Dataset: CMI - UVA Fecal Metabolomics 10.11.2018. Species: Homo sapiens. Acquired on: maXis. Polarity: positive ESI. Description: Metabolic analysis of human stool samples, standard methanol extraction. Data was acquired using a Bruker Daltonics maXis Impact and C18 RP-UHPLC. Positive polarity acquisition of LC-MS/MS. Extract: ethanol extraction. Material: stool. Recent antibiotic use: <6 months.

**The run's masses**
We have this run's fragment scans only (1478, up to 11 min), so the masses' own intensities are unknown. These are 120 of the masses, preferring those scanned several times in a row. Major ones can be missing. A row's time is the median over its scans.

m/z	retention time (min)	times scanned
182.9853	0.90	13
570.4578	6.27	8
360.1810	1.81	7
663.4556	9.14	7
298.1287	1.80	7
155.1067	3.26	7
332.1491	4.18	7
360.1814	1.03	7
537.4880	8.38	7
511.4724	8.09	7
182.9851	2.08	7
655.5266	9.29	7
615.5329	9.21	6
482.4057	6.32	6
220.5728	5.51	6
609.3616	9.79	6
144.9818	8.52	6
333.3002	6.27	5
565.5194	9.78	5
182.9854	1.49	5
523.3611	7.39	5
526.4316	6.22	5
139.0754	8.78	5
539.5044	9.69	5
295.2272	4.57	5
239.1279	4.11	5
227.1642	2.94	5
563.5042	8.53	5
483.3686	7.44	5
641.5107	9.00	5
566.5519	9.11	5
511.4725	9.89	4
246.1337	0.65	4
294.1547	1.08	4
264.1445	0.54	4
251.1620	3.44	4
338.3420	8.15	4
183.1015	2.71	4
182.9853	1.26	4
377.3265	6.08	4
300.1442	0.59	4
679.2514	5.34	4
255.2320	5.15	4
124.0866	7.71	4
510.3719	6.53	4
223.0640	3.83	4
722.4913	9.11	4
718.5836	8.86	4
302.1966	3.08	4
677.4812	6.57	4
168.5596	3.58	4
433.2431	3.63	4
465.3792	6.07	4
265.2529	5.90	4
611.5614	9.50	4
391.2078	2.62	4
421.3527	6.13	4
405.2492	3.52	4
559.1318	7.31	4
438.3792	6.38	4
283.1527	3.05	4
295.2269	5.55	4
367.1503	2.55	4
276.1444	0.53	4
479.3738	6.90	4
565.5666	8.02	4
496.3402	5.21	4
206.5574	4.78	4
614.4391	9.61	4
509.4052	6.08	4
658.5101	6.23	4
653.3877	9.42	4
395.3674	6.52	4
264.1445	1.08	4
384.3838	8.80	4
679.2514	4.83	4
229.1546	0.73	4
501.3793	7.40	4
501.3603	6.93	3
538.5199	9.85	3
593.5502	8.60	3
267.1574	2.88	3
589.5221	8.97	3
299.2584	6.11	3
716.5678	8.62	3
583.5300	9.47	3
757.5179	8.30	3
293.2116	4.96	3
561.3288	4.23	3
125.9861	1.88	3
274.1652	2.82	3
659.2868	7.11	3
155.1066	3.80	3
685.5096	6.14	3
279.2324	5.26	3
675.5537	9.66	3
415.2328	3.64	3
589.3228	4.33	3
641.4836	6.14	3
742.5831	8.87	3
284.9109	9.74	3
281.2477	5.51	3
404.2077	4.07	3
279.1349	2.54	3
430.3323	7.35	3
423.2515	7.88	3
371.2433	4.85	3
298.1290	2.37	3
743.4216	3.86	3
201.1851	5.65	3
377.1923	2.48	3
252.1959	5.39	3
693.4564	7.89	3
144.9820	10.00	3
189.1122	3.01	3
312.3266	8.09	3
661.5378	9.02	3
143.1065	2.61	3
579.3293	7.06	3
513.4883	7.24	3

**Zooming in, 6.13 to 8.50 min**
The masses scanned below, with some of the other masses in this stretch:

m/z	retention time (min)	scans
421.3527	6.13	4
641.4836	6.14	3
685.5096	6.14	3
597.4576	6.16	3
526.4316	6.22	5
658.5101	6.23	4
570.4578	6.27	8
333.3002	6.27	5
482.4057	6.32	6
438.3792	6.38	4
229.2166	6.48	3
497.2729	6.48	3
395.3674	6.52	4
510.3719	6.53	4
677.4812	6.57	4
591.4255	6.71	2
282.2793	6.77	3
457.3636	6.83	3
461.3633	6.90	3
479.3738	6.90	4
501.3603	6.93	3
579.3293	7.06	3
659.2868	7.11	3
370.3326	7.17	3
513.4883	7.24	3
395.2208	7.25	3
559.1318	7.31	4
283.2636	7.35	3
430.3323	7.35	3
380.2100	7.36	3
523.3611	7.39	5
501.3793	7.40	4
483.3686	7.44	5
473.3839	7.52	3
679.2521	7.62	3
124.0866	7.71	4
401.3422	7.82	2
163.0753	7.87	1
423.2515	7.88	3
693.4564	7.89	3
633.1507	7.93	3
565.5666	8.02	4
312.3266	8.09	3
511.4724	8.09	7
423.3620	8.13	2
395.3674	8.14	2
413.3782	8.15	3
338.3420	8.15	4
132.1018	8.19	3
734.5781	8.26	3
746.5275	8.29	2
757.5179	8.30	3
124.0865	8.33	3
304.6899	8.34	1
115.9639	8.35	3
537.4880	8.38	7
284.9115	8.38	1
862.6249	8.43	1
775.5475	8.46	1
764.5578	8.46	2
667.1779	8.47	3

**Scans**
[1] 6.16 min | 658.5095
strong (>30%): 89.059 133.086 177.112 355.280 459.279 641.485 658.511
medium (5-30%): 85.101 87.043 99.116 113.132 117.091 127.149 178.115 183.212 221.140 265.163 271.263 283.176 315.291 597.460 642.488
Composition C33H72NO11+; not identified further. (p = 0.99).
Annotated peaks:
658.511 precursor
641.485 C33H69O11+
459.279 C20H43O11+
315.291 C22H37N+•
271.263 C17H35O2+
265.163 C12H25O6+
221.140 C13H19NO2+•
177.112 C8H17O4+
133.086 C6H13O3+
127.149 C9H19+
117.091 C6H13O2+
113.132 C8H17+
99.116 C7H15+
89.059 C4H9O2+
85.101 C6H13+

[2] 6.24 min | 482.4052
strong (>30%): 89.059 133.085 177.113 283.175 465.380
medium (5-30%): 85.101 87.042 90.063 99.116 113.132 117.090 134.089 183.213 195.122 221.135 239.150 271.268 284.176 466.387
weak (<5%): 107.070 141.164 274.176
Ion C25H56NO7+, likely [M+NH4]+ of C25H52O7; structure open. (p = 0.98).
Annotated peaks:
283.175 C12H27O7+
239.150 C10H23O6+
195.122 C8H19O5+
141.164 C10H21+
113.132 C8H17+
107.070 C4H11O3+
99.116 C7H15+
85.101 C6H13+

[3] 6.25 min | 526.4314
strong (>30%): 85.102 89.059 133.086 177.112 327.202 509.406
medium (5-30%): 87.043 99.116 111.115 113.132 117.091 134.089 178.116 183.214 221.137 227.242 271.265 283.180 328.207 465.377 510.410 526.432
Ion C27H60NO8+, likely [M+NH4]+ of C27H56O8; structure open. (p = 0.92).
Annotated peaks:
526.432 precursor
509.406 C27H57O8+
117.091 C6H13O2+
113.132 C8H17+
99.116 C7H15+
87.043 C4H7O2+
85.102 C6H13+

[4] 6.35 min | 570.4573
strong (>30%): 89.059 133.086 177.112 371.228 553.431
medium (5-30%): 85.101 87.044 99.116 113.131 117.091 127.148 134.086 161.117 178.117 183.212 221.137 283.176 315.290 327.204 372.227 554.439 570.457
Ion C29H64NO9+, likely [M+NH4]+ of C29H60O9; structure open. (p = 0.93).
Annotated peaks:
570.457 precursor
553.431 C29H61O9+
371.228 C16H35O9+
177.112 C8H17O4+
161.117 C8H17O3+
133.086 C6H13O3+
127.148 C9H19+
117.091 C6H13O2+
89.059 C4H9O2+
87.044 C4H7O2+
85.101 C6H13+
Chance of each structure for C29H60O9 [M+NH4]+:
CCCCCCCCCCCCCOCCOCCOCCOCCOCCOCCOCCOCCO, p=0.33
CC(C)CCCCCCCCCCOCCOCCOCCOCCOCCOCCOCCOCCO, p=0.07
other, p=0.60

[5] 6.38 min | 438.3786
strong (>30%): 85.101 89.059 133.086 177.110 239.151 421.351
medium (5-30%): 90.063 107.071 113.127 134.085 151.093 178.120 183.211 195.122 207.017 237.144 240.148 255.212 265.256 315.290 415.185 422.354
Ion C23H52NO6+, likely [M+NH4]+ of C23H48O6; structure open. (p = 0.96).
Annotated peaks:
421.351 C23H49O6+
195.122 C8H19O5+
183.211 C13H27+
85.101 C6H13+

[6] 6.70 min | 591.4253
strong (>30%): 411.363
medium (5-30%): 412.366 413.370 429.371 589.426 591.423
Ion C35H59O7+, likely [M+H]+ of C35H58O7; structure open. (p = 0.93).
Annotated peaks:
591.423 precursor
429.371 C29H49O2+
411.363 C29H47O+
Chance of each structure for C35H58O7 [M+H]+:
CCC(CCC(C)C1CCC2C3C(=O)C=C4CC(OC5OC(CO)C(O)C(O)C5O)CCC4(C)C3CCC12C)C(C)C, p=0.47
other, p=0.53

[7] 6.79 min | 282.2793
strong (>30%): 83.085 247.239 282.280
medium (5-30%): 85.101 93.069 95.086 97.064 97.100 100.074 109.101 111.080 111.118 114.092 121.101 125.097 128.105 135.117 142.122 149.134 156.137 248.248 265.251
Ion C18H36NO+, likely [M+H]+ of C18H35NO; structure open. (p = 0.91). Class: Fatty Acyls.
Annotated peaks:
282.280 precursor
142.122 C8H16NO+
135.117 C10H15+
125.097 C8H13O+
121.101 C9H13+
111.080 C7H11O+
109.101 C8H13+
97.100 C7H13+
97.064 C6H9O+
95.086 C7H11+
93.069 C7H9+
85.101 C6H13+
83.085 C6H11+

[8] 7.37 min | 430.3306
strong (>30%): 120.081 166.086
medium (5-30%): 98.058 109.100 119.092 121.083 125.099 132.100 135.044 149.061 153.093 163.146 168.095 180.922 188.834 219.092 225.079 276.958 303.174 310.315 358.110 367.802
Composition C27H44NO3+; not identified further. (p = 0.96).
Annotated peaks:
166.086 C9H12NO2+
135.044 C8H7O2+
120.081 C8H10N+
109.100 C8H13+

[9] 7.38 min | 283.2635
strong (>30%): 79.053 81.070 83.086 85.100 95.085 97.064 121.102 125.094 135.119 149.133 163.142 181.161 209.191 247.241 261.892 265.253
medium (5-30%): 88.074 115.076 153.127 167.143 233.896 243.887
Composition C18H35O2+; not identified further. (p = 1.00).
Annotated peaks:
265.253 C18H33O+
247.241 C18H31+
209.191 C14H25O+
167.143 C11H19O+
153.127 C10H17O+
149.133 C11H17+
121.102 C9H13+
115.076 C6H11O2+
97.064 C6H9O+
95.085 C7H11+
85.100 C6H13+
83.086 C6H11+
81.070 C6H9+

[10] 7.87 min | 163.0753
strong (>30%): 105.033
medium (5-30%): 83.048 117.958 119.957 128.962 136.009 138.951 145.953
Composition C10H11O2+; not identified further. Possibly formed in the source. (p = 0.98).
Annotated peaks:
105.033 C7H5O+
83.048 C5H7O+

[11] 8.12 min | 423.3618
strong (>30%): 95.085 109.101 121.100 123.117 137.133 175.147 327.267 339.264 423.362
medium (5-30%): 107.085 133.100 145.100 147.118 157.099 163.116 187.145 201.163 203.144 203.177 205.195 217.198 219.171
Composition C30H47O+; not identified further.

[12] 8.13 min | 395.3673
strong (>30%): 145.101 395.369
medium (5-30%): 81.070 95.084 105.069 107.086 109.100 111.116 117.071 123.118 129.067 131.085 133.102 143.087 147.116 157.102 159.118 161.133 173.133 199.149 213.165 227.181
Composition C29H47+; not identified further. This scan alone may not settle the call. (p = 0.93).
Annotated peaks:
395.369 precursor
199.149 C15H19+
173.133 C13H17+
161.133 C12H17+
157.102 C12H13+
147.116 C11H15+
145.101 C11H13+
131.085 C10H11+
123.118 C9H15+
117.071 C9H9+
111.116 C8H15+
107.086 C8H11+
105.069 C8H9+
81.070 C6H9+

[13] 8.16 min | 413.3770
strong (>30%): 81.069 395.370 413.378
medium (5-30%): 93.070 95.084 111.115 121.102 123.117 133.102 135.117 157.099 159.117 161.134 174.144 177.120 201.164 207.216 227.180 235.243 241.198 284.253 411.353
Best ion formula, uncertain: C29H49O+.

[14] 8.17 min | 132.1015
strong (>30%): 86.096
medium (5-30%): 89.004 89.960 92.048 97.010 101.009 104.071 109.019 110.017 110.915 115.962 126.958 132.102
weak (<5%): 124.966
[M+H]+ of C6H13NO2; a weak lead is Leucine, CC(C)CC(N)C(=O)O or something close to it. (p = 0.51). Class: Carboxylic acids and derivatives.
Annotated peaks:
132.102 precursor
104.071 C4H10NO2+
86.096 C5H12N+

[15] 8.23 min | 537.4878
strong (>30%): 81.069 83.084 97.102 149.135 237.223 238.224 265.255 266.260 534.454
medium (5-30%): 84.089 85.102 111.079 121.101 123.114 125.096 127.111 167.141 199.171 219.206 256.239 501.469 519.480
Best ion formula, uncertain: C34H65O4+.

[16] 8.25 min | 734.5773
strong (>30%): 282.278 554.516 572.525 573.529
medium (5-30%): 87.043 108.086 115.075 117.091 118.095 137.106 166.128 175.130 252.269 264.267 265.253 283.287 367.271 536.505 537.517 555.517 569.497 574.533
Ion C40H80NO10+, likely [M+H]+ of C40H79NO10; structure open.

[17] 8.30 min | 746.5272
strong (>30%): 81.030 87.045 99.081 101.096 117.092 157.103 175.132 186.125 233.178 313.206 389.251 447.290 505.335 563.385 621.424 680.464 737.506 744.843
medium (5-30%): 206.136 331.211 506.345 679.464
Low-mass fragments fit 101.096 C6H13O+. No formula scored well. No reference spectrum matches.

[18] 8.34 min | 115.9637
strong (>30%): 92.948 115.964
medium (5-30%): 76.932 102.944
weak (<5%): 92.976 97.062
Reads as inorganic or metal-containing ion. (p = 0.65)

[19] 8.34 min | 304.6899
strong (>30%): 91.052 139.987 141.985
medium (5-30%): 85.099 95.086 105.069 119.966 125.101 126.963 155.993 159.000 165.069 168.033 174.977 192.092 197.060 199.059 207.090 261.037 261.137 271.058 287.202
Low-mass fragments fit 95.086 C7H11+. No formula scored well. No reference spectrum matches.

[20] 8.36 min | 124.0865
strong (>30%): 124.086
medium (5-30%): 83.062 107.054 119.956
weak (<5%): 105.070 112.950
Composition C6H10N3+; not identified further. This scan alone may not settle the call.

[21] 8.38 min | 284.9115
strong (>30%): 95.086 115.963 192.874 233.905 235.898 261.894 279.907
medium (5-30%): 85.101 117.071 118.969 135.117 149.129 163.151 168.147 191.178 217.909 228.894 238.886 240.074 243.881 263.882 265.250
Reads as inorganic or metal-containing ion. (p = 0.65)

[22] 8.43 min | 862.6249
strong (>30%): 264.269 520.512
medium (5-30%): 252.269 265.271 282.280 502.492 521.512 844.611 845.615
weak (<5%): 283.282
Composition C46H88NO13+; not identified further. This scan alone may not settle the call.

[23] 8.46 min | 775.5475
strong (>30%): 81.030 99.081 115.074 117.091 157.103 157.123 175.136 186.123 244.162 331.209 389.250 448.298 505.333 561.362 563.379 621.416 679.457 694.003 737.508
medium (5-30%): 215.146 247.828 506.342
Low-mass fragments fit 117.091 C6H13O2+, 99.081 C6H11O+. No formula scored well. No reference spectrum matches.

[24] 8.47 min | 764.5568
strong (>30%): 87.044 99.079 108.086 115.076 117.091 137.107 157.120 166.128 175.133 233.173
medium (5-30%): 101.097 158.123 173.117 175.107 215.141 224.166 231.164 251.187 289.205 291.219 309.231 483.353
Best ion formula, uncertain: C44H79NO7P+. This scan alone may not settle the call.

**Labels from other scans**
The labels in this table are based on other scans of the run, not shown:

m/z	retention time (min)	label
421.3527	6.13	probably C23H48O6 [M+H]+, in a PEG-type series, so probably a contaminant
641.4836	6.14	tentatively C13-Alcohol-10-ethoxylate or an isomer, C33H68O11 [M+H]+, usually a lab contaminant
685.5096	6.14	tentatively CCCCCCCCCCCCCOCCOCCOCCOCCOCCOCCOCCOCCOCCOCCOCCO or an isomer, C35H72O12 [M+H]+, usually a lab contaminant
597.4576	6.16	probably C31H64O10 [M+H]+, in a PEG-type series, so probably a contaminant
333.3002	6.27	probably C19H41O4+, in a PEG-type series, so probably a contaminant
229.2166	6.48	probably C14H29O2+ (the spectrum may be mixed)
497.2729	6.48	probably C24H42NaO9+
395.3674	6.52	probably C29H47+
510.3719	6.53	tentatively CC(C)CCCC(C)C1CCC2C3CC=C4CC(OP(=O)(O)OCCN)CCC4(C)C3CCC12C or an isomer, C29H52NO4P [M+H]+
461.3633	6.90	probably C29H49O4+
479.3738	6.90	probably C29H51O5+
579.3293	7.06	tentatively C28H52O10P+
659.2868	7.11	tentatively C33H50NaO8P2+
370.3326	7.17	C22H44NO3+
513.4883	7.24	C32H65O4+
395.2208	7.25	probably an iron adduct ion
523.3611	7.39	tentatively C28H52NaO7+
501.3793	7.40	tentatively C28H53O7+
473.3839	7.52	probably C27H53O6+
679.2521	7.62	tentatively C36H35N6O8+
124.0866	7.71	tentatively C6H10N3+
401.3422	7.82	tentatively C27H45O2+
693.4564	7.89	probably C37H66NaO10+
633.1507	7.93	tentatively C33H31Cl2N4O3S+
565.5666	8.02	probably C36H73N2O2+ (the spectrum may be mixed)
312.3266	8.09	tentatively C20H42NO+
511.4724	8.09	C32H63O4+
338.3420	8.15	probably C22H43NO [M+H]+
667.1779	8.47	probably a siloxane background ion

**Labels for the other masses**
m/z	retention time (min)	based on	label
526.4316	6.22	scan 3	probably C27H56O8 [M+NH4]+, in a PEG-type series, so probably a contaminant
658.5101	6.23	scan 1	C33H72NO11+
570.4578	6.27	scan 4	probably C29H60O9 [M+NH4]+, in a PEG-type series, so probably a contaminant
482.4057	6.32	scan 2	probably C25H52O7 [M+NH4]+, in a PEG-type series, so probably a contaminant
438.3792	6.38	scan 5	probably C23H48O6 [M+NH4]+, in a PEG-type series, so probably a contaminant
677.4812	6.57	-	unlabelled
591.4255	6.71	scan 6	probably C35H58O7 [M+H]+
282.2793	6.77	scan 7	probably C18H35NO [M+H]+
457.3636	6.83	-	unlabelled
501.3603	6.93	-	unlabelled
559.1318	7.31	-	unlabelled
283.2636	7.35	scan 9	C18H35O2+
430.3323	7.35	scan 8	C27H44NO3+
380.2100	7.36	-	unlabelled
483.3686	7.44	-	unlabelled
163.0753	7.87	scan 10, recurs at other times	C10H11O2+ (perhaps background, or a peak's tail)
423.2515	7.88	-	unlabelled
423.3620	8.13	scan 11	probably C30H47O+
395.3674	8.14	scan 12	probably C29H47+
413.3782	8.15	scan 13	tentatively C29H49O+
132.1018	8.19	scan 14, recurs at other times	tentatively Leucine or an isomer, C6H13NO2 [M+H]+ (perhaps background, or a peak's tail)
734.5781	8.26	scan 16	probably C40H79NO10 [M+H]+
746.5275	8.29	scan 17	unlabelled
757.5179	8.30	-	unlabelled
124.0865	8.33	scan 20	probably C6H10N3+
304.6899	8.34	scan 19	unlabelled
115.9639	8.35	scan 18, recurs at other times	probably an inorganic or metal-containing ion (perhaps background, or a peak's tail)
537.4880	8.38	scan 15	tentatively C34H65O4+
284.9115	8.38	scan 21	probably an inorganic or metal-containing ion
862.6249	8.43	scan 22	probably C46H88NO13+
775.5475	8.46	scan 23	unlabelled
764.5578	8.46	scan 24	tentatively C44H79NO7P+